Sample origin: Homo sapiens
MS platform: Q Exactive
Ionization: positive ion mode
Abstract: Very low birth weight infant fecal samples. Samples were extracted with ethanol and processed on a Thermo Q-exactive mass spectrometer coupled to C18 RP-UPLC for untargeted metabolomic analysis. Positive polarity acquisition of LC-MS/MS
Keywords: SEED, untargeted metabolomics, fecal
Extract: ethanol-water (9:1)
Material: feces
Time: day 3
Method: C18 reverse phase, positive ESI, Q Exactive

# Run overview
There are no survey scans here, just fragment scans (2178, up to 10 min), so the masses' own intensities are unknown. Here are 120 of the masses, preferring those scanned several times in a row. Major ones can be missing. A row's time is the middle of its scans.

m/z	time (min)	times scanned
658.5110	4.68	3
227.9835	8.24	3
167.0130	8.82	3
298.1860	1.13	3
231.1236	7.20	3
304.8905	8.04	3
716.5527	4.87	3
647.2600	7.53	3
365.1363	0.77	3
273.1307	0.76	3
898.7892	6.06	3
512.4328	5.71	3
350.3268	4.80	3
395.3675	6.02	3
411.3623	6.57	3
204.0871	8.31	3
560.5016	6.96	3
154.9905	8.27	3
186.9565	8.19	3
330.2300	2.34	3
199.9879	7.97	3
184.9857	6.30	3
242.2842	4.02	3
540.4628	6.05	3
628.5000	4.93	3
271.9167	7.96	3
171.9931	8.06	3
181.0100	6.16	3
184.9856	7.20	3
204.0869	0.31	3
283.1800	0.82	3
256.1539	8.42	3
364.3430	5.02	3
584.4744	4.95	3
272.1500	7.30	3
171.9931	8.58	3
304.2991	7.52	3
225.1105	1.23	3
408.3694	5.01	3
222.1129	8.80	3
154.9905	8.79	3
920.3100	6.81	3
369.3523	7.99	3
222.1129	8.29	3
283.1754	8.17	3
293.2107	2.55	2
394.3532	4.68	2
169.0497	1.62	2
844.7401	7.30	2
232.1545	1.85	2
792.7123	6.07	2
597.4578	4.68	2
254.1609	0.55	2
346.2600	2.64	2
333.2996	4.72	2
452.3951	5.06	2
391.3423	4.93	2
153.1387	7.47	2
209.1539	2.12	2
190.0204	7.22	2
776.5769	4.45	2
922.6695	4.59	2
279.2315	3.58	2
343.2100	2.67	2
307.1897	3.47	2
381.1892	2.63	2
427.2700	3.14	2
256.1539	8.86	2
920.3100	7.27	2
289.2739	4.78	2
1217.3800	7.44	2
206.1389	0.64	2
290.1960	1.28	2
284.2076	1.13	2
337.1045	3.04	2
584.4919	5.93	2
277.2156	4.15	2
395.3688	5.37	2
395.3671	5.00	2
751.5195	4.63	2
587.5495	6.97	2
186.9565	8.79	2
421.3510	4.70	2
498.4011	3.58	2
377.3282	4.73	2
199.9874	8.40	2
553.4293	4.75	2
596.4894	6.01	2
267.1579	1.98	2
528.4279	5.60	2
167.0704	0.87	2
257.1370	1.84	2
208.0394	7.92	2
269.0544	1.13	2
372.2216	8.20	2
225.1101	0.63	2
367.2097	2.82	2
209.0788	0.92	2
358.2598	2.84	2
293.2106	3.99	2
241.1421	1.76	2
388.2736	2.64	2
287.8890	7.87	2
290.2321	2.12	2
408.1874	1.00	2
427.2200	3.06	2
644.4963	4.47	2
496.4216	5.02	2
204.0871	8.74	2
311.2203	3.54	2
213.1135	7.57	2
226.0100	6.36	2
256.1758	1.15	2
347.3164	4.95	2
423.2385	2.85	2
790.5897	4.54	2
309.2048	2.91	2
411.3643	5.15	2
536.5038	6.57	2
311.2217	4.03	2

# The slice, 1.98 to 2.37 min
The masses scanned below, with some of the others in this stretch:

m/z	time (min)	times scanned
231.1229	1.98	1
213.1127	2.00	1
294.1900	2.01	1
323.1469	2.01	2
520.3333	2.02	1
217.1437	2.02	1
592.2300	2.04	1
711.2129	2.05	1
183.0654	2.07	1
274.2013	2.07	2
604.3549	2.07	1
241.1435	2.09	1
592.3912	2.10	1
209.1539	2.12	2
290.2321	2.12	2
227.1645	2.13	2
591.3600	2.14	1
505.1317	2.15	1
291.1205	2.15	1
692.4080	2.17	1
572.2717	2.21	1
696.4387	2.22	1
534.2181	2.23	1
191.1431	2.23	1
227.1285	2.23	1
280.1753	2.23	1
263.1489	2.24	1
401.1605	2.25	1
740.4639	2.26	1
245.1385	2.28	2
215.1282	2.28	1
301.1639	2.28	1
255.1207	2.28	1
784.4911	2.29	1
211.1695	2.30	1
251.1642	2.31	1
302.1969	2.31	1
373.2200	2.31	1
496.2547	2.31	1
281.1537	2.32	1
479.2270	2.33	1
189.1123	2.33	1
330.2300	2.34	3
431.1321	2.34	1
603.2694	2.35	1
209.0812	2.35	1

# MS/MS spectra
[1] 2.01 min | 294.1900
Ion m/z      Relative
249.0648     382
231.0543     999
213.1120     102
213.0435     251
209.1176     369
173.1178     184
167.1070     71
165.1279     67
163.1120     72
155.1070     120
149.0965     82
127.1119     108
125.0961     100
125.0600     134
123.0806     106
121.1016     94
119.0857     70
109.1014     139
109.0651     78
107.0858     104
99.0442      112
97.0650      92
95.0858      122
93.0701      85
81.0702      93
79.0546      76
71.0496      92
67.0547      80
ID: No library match. Formula: undetermined. By mass alone: 165.1279 C11H17O+, 149.0965 C10H13O+, 121.1016 C9H13+, 119.0857 C9H11+, 109.1014 C8H13+, 109.0651 C7H9O+, 107.0858 C8H11+, 95.0858 C7H11+, 93.0701 C7H9+, 81.0702 C6H9+, 79.0546 C6H7+, 71.0496 C4H7O+, 67.0547 C5H7+.

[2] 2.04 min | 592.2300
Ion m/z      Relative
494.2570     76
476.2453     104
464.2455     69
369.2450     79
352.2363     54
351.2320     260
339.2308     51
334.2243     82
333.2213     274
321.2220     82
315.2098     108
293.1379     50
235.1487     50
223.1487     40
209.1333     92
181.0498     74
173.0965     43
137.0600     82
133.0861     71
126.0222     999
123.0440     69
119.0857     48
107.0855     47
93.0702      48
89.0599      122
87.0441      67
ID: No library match. Formula: undetermined. By mass alone: 89.0599 C4H9O2+, 87.0441 C4H7O2+.

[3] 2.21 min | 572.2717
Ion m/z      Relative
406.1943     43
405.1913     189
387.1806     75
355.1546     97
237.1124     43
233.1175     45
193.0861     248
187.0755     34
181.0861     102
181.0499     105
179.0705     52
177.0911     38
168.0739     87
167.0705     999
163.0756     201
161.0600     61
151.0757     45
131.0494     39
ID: [M+NH4]+ of C27H38O12; a weak lead is Ssioriside, COc1cc(CC(CO)C(COC2OCC(O)C(O)C2O)Cc2cc(OC)c(O)c(OC)c2)cc(OC)c1O or something close to it. (p = 0.69). Class: Lignan glycosides.
Peaks: 405.1913 = C22H29O7+; 237.1124 = C13H17O4+; 233.1175 = C14H17O3+; 193.0861 = C11H13O3+; 181.0861 = C10H13O3+; 181.0499 = C9H9O4+; 179.0705 = C10H11O3+; 167.0705 = C9H11O3+; 163.0756 = C10H11O2+; 161.0600 = C10H9O2+; 151.0757 = C9H11O2+

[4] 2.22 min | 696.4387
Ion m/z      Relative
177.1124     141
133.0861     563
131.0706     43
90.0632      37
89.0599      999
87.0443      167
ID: Likely HO-PEG15-OH, OCCOCCOCCOCCOCCOCCOCCOCCOCCOCCOCCOCCOCCOCCOCCO (C30H62O16, [M+NH4]+). (p = 0.89). Class: Organooxygen compounds.
Peaks: 177.1124 = C8H17O4+; 133.0861 = C6H13O3+; 131.0706 = C6H11O3+; 89.0599 = C4H9O2+; 87.0443 = C4H7O2+
Possible structures for C30H62O16 [M+NH4]+ (probability): HO-PEG15-OH, OCCOCCOCCOCCOCCOCCOCCOCCOCCOCCOCCOCCOCCOCCOCCO 89%; none of these 11%

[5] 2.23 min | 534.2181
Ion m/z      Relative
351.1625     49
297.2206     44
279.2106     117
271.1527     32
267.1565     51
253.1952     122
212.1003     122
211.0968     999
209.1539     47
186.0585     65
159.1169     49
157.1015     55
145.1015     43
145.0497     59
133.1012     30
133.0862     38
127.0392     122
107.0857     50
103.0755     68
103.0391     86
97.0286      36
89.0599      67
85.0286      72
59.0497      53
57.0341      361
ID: C23H36NO13+; most likely C23H32O13 as [M+NH4]+. No structure assigned. (p = 0.84).
Peaks: 297.2206 = C21H29O+; 279.2106 = C21H27+; 253.1952 = C19H25+; 211.0968 = C11H15O4+; 209.1539 = C13H21O2+; 159.1169 = C12H15+; 157.1015 = C12H13+; 145.1015 = C11H13+; 145.0497 = C6H9O4+; 127.0392 = C6H7O3+; 107.0857 = C8H11+; 103.0755 = C5H11O2+; 103.0391 = C4H7O3+; 89.0599 = C4H9O2+; 85.0286 = C4H5O2+; 59.0497 = C3H7O+; 57.0341 = C3H5O+

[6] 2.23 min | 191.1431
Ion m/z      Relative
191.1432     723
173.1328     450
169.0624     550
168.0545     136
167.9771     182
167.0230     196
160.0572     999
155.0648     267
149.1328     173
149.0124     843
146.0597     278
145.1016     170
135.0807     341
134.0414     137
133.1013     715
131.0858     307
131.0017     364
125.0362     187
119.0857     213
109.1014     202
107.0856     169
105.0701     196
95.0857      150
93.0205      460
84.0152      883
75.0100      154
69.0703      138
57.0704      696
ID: Composition C13H19O+; not identified further. Some main peaks are unassigned, so the spectrum may be mixed.

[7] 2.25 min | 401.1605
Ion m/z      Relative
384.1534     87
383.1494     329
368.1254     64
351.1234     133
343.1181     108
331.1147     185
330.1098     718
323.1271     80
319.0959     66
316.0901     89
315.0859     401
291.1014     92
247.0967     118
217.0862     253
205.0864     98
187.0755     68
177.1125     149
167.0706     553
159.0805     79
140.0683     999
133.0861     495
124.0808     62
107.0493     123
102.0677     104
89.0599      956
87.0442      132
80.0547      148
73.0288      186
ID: Probably not a sample metabolite as such: calcium adduct ion, CaC16H29N2O7+. (p = 0.58)

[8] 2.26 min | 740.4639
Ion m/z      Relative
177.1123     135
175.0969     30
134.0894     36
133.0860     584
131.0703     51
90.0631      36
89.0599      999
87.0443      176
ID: Likely HO-PEG16-OH, OCCOCCOCCOCCOCCOCCOCCOCCOCCOCCOCCOCCOCCOCCOCCOCCO (C32H66O17, [M+NH4]+). (p = 0.84). Class: Organooxygen compounds.
Peaks: 177.1123 = C8H17O4+; 133.0860 = C6H13O3+; 131.0703 = C6H11O3+; 89.0599 = C4H9O2+; 87.0443 = C4H7O2+
Possible structures for C32H66O17 [M+NH4]+ (probability): HO-PEG16-OH, OCCOCCOCCOCCOCCOCCOCCOCCOCCOCCOCCOCCOCCOCCOCCOCCO 84%; none of these 16%

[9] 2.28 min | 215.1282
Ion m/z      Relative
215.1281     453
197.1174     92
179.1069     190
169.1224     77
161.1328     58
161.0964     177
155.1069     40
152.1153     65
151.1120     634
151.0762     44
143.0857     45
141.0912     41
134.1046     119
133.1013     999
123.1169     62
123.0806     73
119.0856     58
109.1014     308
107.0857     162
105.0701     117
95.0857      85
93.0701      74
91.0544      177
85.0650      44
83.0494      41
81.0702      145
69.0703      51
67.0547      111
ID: Tentatively the lipid FA 11:2;O2 (C11H18O4, [M+H]+). (p = 0.60).
Peaks: 215.1281 = C11H19O4+ precursor; 197.1174 = C11H17O3+; 179.1069 = C11H15O2+; 169.1224 = C10H17O2+; 161.0964 = C11H13O+; 151.1120 = C10H15O+; 151.0762 = C9H11O2+; 143.0857 = C11H11+; 141.0912 = C8H13O2+; 133.1013 = C10H13+; 123.1169 = C9H15+; 123.0806 = C8H11O+; 119.0856 = C9H11+; 109.1014 = C8H13+; 107.0857 = C8H11+; 105.0701 = C8H9+; 95.0857 = C7H11+; 93.0701 = C7H9+; 91.0544 = C7H7+; 85.0650 = C5H9O+; 83.0494 = C5H7O+; 81.0702 = C6H9+; 69.0703 = C5H9+; 67.0547 = C5H7+

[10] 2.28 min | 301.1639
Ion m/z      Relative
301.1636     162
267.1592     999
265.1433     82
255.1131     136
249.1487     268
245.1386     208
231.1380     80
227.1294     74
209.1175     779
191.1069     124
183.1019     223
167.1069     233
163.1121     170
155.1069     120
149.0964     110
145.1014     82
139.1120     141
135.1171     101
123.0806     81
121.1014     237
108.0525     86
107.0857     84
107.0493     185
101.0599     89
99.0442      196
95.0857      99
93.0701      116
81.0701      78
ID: Composition C15H25O6+; not identified further. (p = 0.93).
Peaks: 301.1636 = C15H25O6+ precursor; 265.1433 = C15H21O4+; 245.1386 = C12H21O5+; 227.1294 = C12H19O4+; 209.1175 = C12H17O3+; 191.1069 = C12H15O2+; 183.1019 = C10H15O3+; 167.1069 = C10H15O2+; 163.1121 = C11H15O+; 155.1069 = C9H15O2+; 149.0964 = C10H13O+; 145.1014 = C11H13+; 139.1120 = C9H15O+; 135.1171 = C10H15+; 123.0806 = C8H11O+; 121.1014 = C9H13+; 107.0857 = C8H11+; 107.0493 = C7H7O+; 101.0599 = C5H9O2+; 99.0442 = C5H7O2+; 95.0857 = C7H11+; 93.0701 = C7H9+; 81.0701 = C6H9+

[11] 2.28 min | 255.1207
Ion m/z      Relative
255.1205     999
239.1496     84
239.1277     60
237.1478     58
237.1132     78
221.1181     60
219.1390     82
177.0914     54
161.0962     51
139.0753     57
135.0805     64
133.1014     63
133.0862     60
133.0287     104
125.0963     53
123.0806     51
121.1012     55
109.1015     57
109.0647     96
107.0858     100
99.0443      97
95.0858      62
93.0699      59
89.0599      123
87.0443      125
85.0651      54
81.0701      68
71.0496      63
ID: C11H20NaO5+; most likely C11H20O5 as [M+Na]+. No structure assigned. This ion alone may not settle the call. (p = 0.88).
Peaks: 255.1205 = C11H20NaO5+ precursor; 177.0914 = C11H13O2+; 161.0962 = C11H13O+; 139.0753 = C8H11O2+; 135.0805 = C9H11O+; 133.1014 = C10H13+; 133.0862 = C6H13O3+; 125.0963 = C8H13O+; 123.0806 = C8H11O+; 121.1012 = C9H13+; 109.1015 = C8H13+; 109.0647 = C7H9O+; 107.0858 = C8H11+; 99.0443 = C5H7O2+; 95.0858 = C7H11+; 93.0699 = C7H9+; 89.0599 = C4H9O2+; 87.0443 = C4H7O2+; 85.0651 = C5H9O+; 81.0701 = C6H9+; 71.0496 = C4H7O+

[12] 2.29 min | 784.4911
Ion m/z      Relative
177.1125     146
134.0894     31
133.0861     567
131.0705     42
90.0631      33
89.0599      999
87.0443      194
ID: Likely HO-PEG17-OH, OCCOCCOCCOCCOCCOCCOCCOCCOCCOCCOCCOCCOCCOCCOCCOCCOCCO (C34H70O18, [M+NH4]+). (p = 0.87). Class: Organooxygen compounds.
Peaks: 177.1125 = C8H17O4+; 133.0861 = C6H13O3+; 131.0705 = C6H11O3+; 89.0599 = C4H9O2+; 87.0443 = C4H7O2+
Possible structures for C34H70O18 [M+NH4]+ (probability): HO-PEG17-OH, OCCOCCOCCOCCOCCOCCOCCOCCOCCOCCOCCOCCOCCOCCOCCOCCOCCO 87%; none of these 13%

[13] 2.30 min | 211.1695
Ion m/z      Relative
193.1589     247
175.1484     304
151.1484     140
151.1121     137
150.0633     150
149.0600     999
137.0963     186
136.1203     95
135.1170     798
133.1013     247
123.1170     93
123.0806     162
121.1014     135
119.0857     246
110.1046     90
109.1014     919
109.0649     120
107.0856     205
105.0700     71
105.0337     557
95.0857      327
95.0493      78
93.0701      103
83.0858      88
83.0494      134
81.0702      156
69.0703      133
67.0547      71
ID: C13H23O2+; most likely C13H22O2 as [M+H]+. No structure assigned. (p = 0.98).
Peaks: 193.1589 = C13H21O+; 175.1484 = C13H19+; 151.1484 = C11H19+; 151.1121 = C10H15O+; 137.0963 = C9H13O+; 135.1170 = C10H15+; 133.1013 = C10H13+; 123.1170 = C9H15+; 123.0806 = C8H11O+; 121.1014 = C9H13+; 109.1014 = C8H13+; 109.0649 = C7H9O+; 107.0856 = C8H11+; 105.0700 = C8H9+; 95.0857 = C7H11+; 95.0493 = C6H7O+; 93.0701 = C7H9+; 83.0858 = C6H11+; 83.0494 = C5H7O+; 81.0702 = C6H9+; 69.0703 = C5H9+; 67.0547 = C5H7+

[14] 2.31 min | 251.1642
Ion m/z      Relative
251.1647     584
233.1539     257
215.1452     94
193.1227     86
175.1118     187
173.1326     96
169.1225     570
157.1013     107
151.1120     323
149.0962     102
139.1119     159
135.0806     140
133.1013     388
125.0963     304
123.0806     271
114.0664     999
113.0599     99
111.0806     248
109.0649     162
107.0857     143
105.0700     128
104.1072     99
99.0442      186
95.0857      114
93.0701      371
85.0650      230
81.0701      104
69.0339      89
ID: Composition C15H23O3+; not identified further. (p = 1.00).
Peaks: 251.1647 = C15H23O3+ precursor; 233.1539 = C15H21O2+; 193.1227 = C12H17O2+; 175.1118 = C12H15O+; 173.1326 = C13H17+; 169.1225 = C10H17O2+; 157.1013 = C12H13+; 151.1120 = C10H15O+; 149.0962 = C10H13O+; 139.1119 = C9H15O+; 135.0806 = C9H11O+; 133.1013 = C10H13+; 125.0963 = C8H13O+; 123.0806 = C8H11O+; 113.0599 = C6H9O2+; 111.0806 = C7H11O+; 109.0649 = C7H9O+; 107.0857 = C8H11+; 105.0700 = C8H9+; 99.0442 = C5H7O2+; 95.0857 = C7H11+; 93.0701 = C7H9+; 85.0650 = C5H9O+; 81.0701 = C6H9+; 69.0339 = C4H5O+

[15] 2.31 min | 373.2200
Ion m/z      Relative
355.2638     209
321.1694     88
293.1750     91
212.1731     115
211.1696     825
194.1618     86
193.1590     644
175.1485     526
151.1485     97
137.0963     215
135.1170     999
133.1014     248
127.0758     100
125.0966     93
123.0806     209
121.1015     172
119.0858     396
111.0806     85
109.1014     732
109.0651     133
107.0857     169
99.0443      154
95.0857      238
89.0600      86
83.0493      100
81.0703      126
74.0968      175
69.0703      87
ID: C19H33O7+; most likely C19H32O7 as [M+H]+. No structure assigned. (p = 0.95). Class: Fatty Acyls.
Peaks: 321.1694 = C18H25O5+; 293.1750 = C17H25O4+; 211.1696 = C13H23O2+; 193.1590 = C13H21O+; 175.1485 = C13H19+; 151.1485 = C11H19+; 137.0963 = C9H13O+; 135.1170 = C10H15+; 133.1014 = C10H13+; 127.0758 = C7H11O2+; 125.0966 = C8H13O+; 123.0806 = C8H11O+; 121.1015 = C9H13+; 119.0858 = C9H11+; 111.0806 = C7H11O+; 109.1014 = C8H13+; 109.0651 = C7H9O+; 107.0857 = C8H11+; 99.0443 = C5H7O2+; 95.0857 = C7H11+; 89.0600 = C4H9O2+; 83.0493 = C5H7O+; 81.0703 = C6H9+; 69.0703 = C5H9+
Possible structures for C19H32O7 [M+H]+ (probability): CC1=CC(=O)CC(C)(C)C1CCC(C)OC1OC(CO)C(O)C(O)C1O 12%; none of these 88%

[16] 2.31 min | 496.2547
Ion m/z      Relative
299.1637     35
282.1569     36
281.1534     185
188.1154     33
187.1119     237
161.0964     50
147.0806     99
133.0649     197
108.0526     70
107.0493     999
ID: [M+NH4]+ of C25H34O9; a weak lead is OCC1OC(OC(CCc2ccc(O)cc2)CC(O)CCc2ccc(O)cc2)C(O)C(O)C1O or something close to it. (p = 0.52).
Peaks: 187.1119 = C13H15O+; 161.0964 = C11H13O+; 147.0806 = C10H11O+; 133.0649 = C9H9O+; 107.0493 = C7H7O+

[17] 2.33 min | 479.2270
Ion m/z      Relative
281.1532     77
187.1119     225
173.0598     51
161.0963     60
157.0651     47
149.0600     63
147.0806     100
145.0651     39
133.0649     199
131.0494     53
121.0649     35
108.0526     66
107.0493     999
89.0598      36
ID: Comes out with scan 16, and the two masses fit one molecule, C25H34O9, as [M+NH4]+ there and [M+H]+ here. [M+H]+ of C25H34O9; a weak lead is OCC1OC(OC(CCc2ccc(O)cc2)CC(O)CCc2ccc(O)cc2)C(O)C(O)C1O or something close to it. (p = 0.51).
Peaks: 281.1532 = C19H21O2+; 187.1119 = C13H15O+; 173.0598 = C11H9O2+; 161.0963 = C11H13O+; 157.0651 = C11H9O+; 149.0600 = C9H9O2+; 147.0806 = C10H11O+; 133.0649 = C9H9O+; 131.0494 = C9H7O+; 107.0493 = C7H7O+
Possible structures for C25H34O9 [M+H]+ (probability): OCC1OC(OC(CCc2ccc(O)cc2)CC(O)CCc2ccc(O)cc2)C(O)C(O)C1O 24%; none of these 76%

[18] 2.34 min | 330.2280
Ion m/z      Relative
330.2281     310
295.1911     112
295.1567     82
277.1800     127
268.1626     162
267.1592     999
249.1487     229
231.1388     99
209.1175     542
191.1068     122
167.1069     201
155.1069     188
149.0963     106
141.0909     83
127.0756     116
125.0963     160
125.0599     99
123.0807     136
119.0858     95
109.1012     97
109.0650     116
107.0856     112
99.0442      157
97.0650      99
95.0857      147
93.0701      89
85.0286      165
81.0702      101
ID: C17H32NO5+; most likely C17H28O5 as [M+NH4]+. No structure assigned. (p = 0.83).
Peaks: 330.2281 = C17H32NO5+ precursor; 295.1911 = C17H27O4+; 277.1800 = C17H25O3+; 267.1592 = C15H23O4+; 249.1487 = C15H21O3+; 231.1388 = C15H19O2+; 167.1069 = C10H15O2+; 155.1069 = C9H15O2+; 149.0963 = C10H13O+; 141.0909 = C8H13O2+; 127.0756 = C7H11O2+; 125.0963 = C8H13O+; 125.0599 = C7H9O2+; 123.0807 = C8H11O+; 119.0858 = C9H11+; 109.1012 = C8H13+; 109.0650 = C7H9O+; 107.0856 = C8H11+; 99.0442 = C5H7O2+; 97.0650 = C6H9O+; 95.0857 = C7H11+; 93.0701 = C7H9+; 85.0286 = C4H5O2+; 81.0702 = C6H9+
Possible structures for C17H28O5 [M+NH4]+ (probability): Arteether, CCOC1OC2OC3(C)CCC4C(C)CCC(C1C)C24OO3 22%; none of these 78%

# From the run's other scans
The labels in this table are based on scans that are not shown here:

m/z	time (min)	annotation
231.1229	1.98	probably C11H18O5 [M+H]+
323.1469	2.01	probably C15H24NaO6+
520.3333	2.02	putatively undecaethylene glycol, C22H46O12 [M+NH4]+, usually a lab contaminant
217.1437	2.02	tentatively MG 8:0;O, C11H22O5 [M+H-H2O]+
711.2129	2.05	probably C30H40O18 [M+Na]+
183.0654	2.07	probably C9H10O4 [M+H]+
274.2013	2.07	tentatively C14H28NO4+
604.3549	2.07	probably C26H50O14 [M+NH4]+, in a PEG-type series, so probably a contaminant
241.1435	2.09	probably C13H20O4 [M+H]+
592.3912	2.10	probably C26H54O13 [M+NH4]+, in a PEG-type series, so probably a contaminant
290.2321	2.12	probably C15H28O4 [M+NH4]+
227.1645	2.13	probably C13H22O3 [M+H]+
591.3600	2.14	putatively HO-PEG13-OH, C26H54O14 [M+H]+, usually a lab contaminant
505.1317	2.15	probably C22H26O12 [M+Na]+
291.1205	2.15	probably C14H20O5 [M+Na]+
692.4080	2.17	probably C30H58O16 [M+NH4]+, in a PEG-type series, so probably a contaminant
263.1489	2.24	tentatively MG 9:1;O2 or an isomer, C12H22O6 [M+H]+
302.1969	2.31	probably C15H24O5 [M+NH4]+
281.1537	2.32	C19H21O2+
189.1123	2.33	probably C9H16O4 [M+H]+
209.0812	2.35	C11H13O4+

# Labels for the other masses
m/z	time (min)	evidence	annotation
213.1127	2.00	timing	probably [M+H-H2O]+ of the molecule that gives 231.1229 (C11H18O5)
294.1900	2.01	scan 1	not assigned
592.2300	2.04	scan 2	not assigned
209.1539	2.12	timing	probably [M+H-H2O]+ of the molecule that gives 227.1645 (C13H22O3)
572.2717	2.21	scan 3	tentatively Ssioriside or an isomer, C27H38O12 [M+NH4]+
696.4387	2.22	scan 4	likely HO-PEG15-OH, C30H62O16 [M+NH4]+, usually a lab contaminant
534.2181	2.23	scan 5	probably C23H32O13 [M+NH4]+
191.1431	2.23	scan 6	probably C13H19O+ (the spectrum may be mixed)
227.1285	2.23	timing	probably [M+H-2H2O]+ of the molecule that gives 263.1489 (tentatively MG 9:1;O2 or an isomer)
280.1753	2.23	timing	probably [M+NH4]+ of the molecule that gives 263.1489 (tentatively MG 9:1;O2 or an isomer)
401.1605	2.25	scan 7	probably a calcium adduct ion
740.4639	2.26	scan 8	likely HO-PEG16-OH, C32H66O17 [M+NH4]+, usually a lab contaminant
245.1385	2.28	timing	probably [M+H-H2O]+ of the molecule that gives 263.1489 (tentatively MG 9:1;O2 or an isomer)
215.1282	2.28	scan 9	tentatively FA 11:2;O2, C11H18O4 [M+H]+
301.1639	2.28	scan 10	C15H25O6+
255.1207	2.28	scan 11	probably C11H20O5 [M+Na]+
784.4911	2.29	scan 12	likely HO-PEG17-OH, C34H70O18 [M+NH4]+, usually a lab contaminant
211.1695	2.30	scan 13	probably C13H22O2 [M+H]+
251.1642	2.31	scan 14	C15H23O3+
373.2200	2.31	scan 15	probably C19H32O7 [M+H]+
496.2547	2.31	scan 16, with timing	probably [M+NH4]+ of the molecule that gives 479.2270 (C25H34O9)
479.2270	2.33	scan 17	tentatively OCC1OC(OC(CCc2ccc(O)cc2)CC(O)CCc2ccc(O)cc2)C(O)C(O)C1O or an isomer, C25H34O9 [M+H]+
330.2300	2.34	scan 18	probably C17H28O5 [M+NH4]+
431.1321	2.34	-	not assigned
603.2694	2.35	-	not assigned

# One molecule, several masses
- At 1.98 min, 2 masses probably come from one molecule, C11H18O5: 231.1229 [M+H]+ and 213.1127 [M+H-H2O]+.
- At 2.13 min, 2 masses probably come from one molecule, C13H22O3: 227.1645 [M+H]+ and 209.1539 [M+H-H2O]+.
- At 2.24 min, 4 masses probably come from one molecule, tentatively MG 9:1;O2 or an isomer (C12H22O6): 263.1489 [M+H]+, 280.1753 [M+NH4]+, 245.1385 [M+H-H2O]+ and 227.1285 [M+H-2H2O]+.
- At 2.33 min, 2 masses probably come from one molecule, tentatively OCC1OC(OC(CCc2ccc(O)cc2)CC(O)CCc2ccc(O)cc2)C(O)C(O)C1O or an isomer (C25H34O9): 479.2270 [M+H]+ and 496.2547 [M+NH4]+.